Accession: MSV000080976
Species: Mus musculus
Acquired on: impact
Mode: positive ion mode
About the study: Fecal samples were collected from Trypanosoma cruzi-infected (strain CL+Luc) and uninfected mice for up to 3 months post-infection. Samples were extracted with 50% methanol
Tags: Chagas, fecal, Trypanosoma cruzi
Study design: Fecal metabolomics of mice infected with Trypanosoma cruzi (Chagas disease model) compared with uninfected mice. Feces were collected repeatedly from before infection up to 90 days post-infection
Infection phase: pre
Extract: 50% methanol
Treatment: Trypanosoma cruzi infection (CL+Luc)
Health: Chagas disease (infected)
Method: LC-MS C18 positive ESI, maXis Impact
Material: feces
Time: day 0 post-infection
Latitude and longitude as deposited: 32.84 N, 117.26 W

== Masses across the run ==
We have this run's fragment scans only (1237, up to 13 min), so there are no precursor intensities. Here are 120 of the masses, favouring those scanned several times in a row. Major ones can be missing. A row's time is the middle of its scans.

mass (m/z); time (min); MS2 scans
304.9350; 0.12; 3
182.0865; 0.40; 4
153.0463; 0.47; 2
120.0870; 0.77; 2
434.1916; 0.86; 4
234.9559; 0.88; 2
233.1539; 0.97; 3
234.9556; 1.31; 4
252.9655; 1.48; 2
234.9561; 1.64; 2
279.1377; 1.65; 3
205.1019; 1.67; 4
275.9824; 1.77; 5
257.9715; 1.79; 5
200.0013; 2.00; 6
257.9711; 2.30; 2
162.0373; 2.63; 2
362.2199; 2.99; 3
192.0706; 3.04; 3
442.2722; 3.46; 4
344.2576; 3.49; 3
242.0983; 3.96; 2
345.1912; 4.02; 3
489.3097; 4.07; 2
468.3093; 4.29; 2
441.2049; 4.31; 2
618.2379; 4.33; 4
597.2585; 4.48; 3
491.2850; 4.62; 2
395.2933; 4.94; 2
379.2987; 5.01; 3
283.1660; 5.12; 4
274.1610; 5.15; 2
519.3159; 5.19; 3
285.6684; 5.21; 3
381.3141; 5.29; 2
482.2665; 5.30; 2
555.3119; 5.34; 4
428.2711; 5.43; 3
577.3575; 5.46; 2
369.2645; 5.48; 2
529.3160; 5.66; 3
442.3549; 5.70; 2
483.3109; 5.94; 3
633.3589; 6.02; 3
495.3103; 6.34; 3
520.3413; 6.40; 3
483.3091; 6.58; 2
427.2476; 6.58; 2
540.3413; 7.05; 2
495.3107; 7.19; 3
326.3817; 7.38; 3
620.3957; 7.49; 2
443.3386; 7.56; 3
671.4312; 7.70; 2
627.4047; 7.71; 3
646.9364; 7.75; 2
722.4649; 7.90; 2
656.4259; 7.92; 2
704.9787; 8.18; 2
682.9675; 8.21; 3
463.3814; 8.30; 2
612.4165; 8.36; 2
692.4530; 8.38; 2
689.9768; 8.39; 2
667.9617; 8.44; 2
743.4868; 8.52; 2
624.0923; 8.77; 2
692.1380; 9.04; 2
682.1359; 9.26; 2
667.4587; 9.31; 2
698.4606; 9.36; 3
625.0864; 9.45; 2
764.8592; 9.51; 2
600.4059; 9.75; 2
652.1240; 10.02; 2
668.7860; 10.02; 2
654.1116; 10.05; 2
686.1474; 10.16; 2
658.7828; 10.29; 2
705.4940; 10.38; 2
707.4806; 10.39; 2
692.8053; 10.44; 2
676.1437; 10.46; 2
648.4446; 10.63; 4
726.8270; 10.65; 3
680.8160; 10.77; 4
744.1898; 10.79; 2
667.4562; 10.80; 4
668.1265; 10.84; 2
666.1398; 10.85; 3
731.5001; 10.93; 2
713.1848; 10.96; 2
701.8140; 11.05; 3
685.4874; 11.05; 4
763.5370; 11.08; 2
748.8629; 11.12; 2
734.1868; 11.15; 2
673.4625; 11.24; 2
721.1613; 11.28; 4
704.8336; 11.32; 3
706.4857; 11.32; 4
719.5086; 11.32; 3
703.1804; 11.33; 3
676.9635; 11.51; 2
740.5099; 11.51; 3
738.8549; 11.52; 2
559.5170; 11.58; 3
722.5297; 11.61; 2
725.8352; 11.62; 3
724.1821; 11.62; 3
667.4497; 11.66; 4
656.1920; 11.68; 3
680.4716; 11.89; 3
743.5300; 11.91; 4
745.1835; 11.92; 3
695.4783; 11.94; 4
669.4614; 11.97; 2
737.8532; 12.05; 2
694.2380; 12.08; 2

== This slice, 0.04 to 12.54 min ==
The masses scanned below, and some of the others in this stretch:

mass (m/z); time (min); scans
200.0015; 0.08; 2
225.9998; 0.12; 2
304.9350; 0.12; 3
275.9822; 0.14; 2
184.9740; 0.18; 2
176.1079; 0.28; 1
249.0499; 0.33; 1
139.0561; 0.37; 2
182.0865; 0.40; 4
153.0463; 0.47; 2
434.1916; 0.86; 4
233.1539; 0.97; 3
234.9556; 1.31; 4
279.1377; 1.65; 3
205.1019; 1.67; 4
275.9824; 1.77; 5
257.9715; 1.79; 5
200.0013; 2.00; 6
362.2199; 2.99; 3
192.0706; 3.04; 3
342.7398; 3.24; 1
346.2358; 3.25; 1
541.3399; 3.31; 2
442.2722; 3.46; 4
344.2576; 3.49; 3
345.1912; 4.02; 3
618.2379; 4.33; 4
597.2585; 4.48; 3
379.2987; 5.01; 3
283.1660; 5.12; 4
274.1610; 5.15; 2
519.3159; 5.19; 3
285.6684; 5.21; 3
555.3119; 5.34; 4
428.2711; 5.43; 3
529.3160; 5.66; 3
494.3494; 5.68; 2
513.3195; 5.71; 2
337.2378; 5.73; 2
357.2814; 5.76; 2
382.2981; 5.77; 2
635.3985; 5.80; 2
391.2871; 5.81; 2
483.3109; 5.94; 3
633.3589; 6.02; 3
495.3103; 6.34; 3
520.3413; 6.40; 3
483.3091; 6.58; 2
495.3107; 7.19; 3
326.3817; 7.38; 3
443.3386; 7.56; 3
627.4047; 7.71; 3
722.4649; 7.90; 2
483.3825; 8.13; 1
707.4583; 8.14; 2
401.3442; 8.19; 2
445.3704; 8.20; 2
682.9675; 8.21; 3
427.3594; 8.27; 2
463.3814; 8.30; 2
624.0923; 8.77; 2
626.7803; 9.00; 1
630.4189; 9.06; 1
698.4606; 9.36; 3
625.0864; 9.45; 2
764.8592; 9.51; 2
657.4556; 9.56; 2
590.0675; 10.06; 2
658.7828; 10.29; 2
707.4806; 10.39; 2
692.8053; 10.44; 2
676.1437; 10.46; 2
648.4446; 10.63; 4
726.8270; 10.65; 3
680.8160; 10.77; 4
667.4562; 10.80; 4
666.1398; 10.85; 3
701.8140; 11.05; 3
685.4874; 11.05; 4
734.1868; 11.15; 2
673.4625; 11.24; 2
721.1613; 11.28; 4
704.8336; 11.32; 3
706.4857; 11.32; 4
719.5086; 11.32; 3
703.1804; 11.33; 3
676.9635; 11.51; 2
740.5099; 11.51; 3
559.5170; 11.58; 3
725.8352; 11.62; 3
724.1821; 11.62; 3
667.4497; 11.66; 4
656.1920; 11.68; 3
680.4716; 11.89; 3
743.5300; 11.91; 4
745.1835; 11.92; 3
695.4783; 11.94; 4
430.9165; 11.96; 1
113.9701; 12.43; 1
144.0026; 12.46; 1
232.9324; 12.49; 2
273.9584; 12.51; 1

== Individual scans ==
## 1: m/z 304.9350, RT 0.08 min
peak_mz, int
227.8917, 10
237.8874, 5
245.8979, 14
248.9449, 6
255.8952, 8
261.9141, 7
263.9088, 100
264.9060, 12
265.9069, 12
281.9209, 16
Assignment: Likely inorganic or metal-containing ion.

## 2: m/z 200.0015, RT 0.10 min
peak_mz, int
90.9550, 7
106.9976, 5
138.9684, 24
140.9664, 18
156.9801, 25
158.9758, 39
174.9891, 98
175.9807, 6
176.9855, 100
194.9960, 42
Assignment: Likely inorganic or metal-containing ion.

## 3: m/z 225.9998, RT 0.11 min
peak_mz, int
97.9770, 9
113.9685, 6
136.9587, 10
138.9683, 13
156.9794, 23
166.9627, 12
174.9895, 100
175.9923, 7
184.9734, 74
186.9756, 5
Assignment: Likely inorganic or metal-containing ion.

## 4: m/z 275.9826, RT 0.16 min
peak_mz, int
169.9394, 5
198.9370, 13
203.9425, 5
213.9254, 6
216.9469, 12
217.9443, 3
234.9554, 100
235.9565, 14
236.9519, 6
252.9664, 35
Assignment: Likely inorganic or metal-containing ion.

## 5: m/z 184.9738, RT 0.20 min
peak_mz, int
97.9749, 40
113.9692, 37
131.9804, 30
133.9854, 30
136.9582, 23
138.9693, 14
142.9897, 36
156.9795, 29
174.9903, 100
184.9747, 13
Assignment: Likely inorganic or metal-containing ion.

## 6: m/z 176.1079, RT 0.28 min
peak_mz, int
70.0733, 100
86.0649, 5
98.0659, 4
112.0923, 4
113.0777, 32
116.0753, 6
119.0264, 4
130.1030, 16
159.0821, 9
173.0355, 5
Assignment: Best ion formula, uncertain: C11H14NO+. Another ion of the same compound would help confirm this. Much of the strong signal is not assigned to this ion.

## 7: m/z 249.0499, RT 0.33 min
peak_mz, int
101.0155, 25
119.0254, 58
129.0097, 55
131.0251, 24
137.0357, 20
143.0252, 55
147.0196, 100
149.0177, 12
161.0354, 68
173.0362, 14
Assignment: Likely calcium adduct ion: CaC11H14N2Cl+.

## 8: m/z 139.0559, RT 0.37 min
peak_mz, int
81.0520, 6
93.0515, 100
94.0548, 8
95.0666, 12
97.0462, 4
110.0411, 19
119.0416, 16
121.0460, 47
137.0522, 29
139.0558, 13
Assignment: Losses from the precursor: H2O to 121.0460, CO2 to 95.0666, CH2O2 to 93.0515. No confident formula. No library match.

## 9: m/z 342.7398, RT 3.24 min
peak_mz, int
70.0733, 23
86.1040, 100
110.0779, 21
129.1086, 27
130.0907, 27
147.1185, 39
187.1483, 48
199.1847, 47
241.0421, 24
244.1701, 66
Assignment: No confident formula. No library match.

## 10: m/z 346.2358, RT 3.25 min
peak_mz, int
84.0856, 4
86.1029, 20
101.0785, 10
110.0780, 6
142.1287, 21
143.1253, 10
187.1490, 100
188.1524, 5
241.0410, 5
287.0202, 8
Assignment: Best ion formula, uncertain: C16H32N3O5+. A better scan would help confirm this.

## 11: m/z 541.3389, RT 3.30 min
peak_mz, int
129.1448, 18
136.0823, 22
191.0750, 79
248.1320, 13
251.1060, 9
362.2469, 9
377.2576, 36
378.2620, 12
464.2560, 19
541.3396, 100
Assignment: Likely formula C30H44N4O5 ([M+H]+, ion C30H45N4O5+).

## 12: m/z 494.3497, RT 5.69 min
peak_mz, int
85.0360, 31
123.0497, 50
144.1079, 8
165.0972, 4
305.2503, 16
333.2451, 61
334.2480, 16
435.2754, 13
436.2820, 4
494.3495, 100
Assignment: Losses from the precursor: C3H9N to 435.2754. Best ion formula, uncertain: C28H48NO6+. A better scan would help confirm this.

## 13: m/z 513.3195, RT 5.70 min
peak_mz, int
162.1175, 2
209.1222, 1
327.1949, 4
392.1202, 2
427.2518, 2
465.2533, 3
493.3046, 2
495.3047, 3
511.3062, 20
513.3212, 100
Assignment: Best ion formula, uncertain: C29H46NaO6+. A better scan would help confirm this.

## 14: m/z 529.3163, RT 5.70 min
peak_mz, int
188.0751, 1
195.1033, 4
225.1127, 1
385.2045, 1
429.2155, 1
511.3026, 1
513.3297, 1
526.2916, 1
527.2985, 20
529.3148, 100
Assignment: Best ion formula, uncertain: C29H46NaO7+. A better scan would help confirm this.

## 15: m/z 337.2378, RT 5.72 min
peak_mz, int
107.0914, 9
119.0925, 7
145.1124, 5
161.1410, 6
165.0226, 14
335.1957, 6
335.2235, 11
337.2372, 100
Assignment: Best ion formula, uncertain: C20H33O4+. A better scan would help confirm this.

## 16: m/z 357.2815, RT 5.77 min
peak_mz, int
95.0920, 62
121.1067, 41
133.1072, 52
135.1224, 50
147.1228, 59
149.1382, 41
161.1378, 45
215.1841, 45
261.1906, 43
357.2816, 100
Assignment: Ion formula C24H37O2+; adduct and structure open. Much of the strong signal is not assigned to this ion.

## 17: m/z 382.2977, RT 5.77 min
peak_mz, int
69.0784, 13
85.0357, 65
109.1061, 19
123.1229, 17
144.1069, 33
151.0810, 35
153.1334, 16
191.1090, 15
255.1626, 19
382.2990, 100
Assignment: Best ion formula, uncertain: C22H40NO4+. A better scan would help confirm this.

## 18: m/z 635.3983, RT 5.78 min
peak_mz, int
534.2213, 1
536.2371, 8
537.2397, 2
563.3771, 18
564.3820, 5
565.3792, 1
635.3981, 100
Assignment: Likely formula C30H60O12 ([M+Na]+, ion C30H60NaO12+). Another ion of the same compound would help confirm this.

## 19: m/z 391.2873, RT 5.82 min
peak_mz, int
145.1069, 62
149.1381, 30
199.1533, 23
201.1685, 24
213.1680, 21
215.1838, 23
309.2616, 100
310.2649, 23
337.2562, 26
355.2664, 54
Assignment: Losses from the precursor: 2 H2O to 355.2664, 3 H2O to 337.2562. Ion formula C24H39O4+; adduct and structure open. A better scan would help confirm this. Much of the strong signal is not assigned to this ion.

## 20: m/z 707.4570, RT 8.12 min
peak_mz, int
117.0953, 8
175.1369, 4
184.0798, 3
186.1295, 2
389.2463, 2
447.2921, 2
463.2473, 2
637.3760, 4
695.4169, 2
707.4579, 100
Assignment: Best ion formula, uncertain: C34H68NaO13+. A better scan would help confirm this.

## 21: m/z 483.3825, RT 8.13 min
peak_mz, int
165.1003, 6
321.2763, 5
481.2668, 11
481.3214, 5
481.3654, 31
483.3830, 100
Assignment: Best ion formula, uncertain: C30H52NaO3+.

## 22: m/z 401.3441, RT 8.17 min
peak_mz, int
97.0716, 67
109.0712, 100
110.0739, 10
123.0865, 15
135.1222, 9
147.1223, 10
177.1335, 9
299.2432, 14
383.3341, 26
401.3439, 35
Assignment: Losses from the precursor: H2O to 383.3341. Likely formula C27H44O2 ([M+H]+, ion C27H45O2+). Much of the strong signal is not assigned to this ion.

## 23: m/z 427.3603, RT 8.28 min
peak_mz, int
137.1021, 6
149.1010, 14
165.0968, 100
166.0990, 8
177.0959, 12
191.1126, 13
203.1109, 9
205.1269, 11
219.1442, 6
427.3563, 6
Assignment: Ion formula C29H47O2+; adduct and structure open. A better scan would help confirm this. Much of the strong signal is not assigned to this ion.

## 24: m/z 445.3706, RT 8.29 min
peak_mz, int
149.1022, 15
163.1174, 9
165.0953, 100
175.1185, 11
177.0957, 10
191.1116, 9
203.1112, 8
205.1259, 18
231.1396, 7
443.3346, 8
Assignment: Ion formula C29H49O3+; adduct and structure open. A better scan would help confirm this. Much of the strong signal is not assigned to this ion.

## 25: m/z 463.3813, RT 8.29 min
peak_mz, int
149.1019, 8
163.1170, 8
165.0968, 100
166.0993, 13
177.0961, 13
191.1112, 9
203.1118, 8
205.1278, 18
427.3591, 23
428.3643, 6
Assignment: Losses from the precursor: 2 H2O to 427.3591. Best ion formula, uncertain: C29H51O4+. Another ion of the same compound would help confirm this. Much of the strong signal is not assigned to this ion.

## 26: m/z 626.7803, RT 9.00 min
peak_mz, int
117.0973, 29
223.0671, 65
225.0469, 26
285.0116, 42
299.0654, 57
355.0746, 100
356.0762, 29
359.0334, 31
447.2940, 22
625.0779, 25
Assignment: Likely siloxane background ion.

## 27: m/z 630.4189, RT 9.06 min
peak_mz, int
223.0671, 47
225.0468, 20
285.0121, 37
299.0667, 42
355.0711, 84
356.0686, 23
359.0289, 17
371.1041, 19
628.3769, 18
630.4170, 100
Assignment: Likely siloxane background ion.

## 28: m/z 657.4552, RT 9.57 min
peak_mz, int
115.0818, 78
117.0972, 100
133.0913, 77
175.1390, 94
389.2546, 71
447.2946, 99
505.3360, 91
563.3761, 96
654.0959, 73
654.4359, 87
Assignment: Best ion formula, uncertain: C34H66NaO10+. This spectrum alone may not be enough to confirm it. Much of the strong signal is not assigned to this ion.

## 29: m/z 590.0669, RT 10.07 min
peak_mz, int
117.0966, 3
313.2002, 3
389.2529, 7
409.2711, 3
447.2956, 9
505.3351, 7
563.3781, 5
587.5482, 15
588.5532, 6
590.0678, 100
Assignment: Likely inorganic or metal-containing ion. A better scan would help confirm this.

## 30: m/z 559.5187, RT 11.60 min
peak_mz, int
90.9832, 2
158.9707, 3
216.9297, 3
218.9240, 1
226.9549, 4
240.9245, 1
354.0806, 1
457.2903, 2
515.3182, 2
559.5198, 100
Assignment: Likely inorganic or metal-containing ion. A better scan would help confirm this.

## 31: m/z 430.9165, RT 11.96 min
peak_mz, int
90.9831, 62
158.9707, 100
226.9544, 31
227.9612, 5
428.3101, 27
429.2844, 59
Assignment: Likely salt cluster ion.

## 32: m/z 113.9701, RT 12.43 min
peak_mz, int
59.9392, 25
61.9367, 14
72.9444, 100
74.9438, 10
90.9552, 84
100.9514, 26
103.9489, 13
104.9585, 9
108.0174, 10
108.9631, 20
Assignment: Likely inorganic or metal-containing ion.

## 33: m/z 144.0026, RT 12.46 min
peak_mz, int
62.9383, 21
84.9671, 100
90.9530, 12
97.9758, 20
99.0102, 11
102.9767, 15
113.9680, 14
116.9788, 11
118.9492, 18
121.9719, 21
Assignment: Likely inorganic or metal-containing ion.

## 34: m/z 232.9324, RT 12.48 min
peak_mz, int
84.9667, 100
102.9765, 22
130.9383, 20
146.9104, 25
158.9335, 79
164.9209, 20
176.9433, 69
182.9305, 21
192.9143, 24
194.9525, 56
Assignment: Likely inorganic or metal-containing ion.

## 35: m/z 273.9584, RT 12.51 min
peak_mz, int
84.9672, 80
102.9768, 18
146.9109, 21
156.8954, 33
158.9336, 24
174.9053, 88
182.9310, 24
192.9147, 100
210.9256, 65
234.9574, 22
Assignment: Likely inorganic or metal-containing ion.

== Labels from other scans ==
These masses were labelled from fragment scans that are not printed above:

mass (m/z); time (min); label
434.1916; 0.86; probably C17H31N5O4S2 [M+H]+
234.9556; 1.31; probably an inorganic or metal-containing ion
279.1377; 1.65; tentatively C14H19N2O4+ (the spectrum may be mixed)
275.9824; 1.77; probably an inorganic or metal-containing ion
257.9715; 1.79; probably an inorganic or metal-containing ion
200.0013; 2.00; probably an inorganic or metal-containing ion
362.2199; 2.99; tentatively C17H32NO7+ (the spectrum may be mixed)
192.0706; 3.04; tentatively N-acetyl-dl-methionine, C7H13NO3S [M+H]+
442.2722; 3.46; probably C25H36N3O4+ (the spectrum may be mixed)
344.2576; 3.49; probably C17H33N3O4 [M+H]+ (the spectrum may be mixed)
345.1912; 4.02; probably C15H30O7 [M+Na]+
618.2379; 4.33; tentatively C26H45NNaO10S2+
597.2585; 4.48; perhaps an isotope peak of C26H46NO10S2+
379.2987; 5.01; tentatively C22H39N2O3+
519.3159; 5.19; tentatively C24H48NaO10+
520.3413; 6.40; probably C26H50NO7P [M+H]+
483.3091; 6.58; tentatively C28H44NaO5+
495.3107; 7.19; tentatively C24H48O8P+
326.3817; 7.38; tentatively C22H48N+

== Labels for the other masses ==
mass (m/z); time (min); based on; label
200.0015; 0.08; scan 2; probably an inorganic or metal-containing ion
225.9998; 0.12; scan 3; probably an inorganic or metal-containing ion
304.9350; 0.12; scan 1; probably an inorganic or metal-containing ion
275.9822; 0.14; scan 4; probably an inorganic or metal-containing ion
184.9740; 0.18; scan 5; probably an inorganic or metal-containing ion
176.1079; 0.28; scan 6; tentatively C11H14NO+ (the spectrum may be mixed)
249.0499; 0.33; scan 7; probably a calcium adduct ion
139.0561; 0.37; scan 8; unassigned
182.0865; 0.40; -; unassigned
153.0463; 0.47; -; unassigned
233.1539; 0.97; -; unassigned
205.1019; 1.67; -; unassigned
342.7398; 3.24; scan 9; unassigned
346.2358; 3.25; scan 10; tentatively C16H32N3O5+
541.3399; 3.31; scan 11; probably C30H44N4O5 [M+H]+
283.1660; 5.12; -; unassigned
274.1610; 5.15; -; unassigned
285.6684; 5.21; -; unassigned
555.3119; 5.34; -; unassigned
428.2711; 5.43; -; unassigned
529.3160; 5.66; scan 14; tentatively C29H46NaO7+
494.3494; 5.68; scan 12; tentatively C28H48NO6+
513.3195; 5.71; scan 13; tentatively C29H46NaO6+
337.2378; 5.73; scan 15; tentatively C20H33O4+
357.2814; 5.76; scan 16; probably C24H37O2+ (the spectrum may be mixed)
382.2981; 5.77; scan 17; tentatively C22H40NO4+
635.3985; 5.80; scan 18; probably C30H60O12 [M+Na]+
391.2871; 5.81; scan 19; probably C24H39O4+ (the spectrum may be mixed)
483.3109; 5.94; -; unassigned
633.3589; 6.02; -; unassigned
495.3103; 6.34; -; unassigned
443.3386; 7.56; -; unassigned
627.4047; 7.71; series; probably a PEG-type polymer or detergent, one of a series with steps of C2H4O
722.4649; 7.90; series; probably a PEG-type polymer or detergent, one of a series with steps of C2H4O
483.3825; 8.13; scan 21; tentatively C30H52NaO3+
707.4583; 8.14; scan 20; tentatively C34H68NaO13+, in a PEG-type series, so probably a contaminant
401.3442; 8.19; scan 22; probably C27H44O2 [M+H]+ (the spectrum may be mixed)
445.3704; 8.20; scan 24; probably C29H49O3+ (the spectrum may be mixed)
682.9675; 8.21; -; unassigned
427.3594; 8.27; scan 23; probably C29H47O2+ (the spectrum may be mixed)
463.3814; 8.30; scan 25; tentatively C29H51O4+ (the spectrum may be mixed)
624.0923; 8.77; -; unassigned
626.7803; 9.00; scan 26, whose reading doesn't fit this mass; unassigned
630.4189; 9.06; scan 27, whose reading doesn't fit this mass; unassigned
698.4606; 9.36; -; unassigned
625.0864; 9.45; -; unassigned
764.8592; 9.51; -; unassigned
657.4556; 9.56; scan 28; tentatively C34H66NaO10+ (the spectrum may be mixed), in a PEG-type series, so probably a contaminant
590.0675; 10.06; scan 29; probably an inorganic or metal-containing ion
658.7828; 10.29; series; probably a PEG-type polymer or detergent, one of a series with steps of C2H4O
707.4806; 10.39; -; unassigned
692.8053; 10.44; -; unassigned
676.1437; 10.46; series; probably a PEG-type polymer or detergent, one of a series with steps of C2H4O
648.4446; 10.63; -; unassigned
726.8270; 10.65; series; probably a PEG-type polymer or detergent, one of a series with steps of C2H4O
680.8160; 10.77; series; probably a PEG-type polymer or detergent, one of a series with steps of C2H4O
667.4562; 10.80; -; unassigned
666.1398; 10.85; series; probably a PEG-type polymer or detergent, one of a series with steps of C2H4O
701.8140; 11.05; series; probably a PEG-type polymer or detergent, one of a series with steps of C2H4O
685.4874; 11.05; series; probably a PEG-type polymer or detergent, one of a series with steps of C2H4O
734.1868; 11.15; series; probably a PEG-type polymer or detergent, one of a series with steps of C2H4O
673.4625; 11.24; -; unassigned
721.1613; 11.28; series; probably a PEG-type polymer or detergent, one of a series with steps of C2H4O
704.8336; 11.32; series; probably a PEG-type polymer or detergent, one of a series with steps of C2H4O
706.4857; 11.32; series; probably a PEG-type polymer or detergent, one of a series with steps of C2H4O
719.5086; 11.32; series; probably a PEG-type polymer or detergent, one of a series with steps of C2H4O
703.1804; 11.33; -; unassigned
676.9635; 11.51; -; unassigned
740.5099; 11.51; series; probably a PEG-type polymer or detergent, one of a series with steps of C2H4O
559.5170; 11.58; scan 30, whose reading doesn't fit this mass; unassigned
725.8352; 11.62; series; probably a PEG-type polymer or detergent, one of a series with steps of C2H4O
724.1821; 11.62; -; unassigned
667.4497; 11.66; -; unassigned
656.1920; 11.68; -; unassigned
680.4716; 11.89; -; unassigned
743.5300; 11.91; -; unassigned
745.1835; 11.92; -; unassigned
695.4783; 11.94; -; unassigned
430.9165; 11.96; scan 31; probably a salt cluster ion
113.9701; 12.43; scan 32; probably an inorganic or metal-containing ion
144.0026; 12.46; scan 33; probably an inorganic or metal-containing ion
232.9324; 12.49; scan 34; probably an inorganic or metal-containing ion
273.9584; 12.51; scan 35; probably an inorganic or metal-containing ion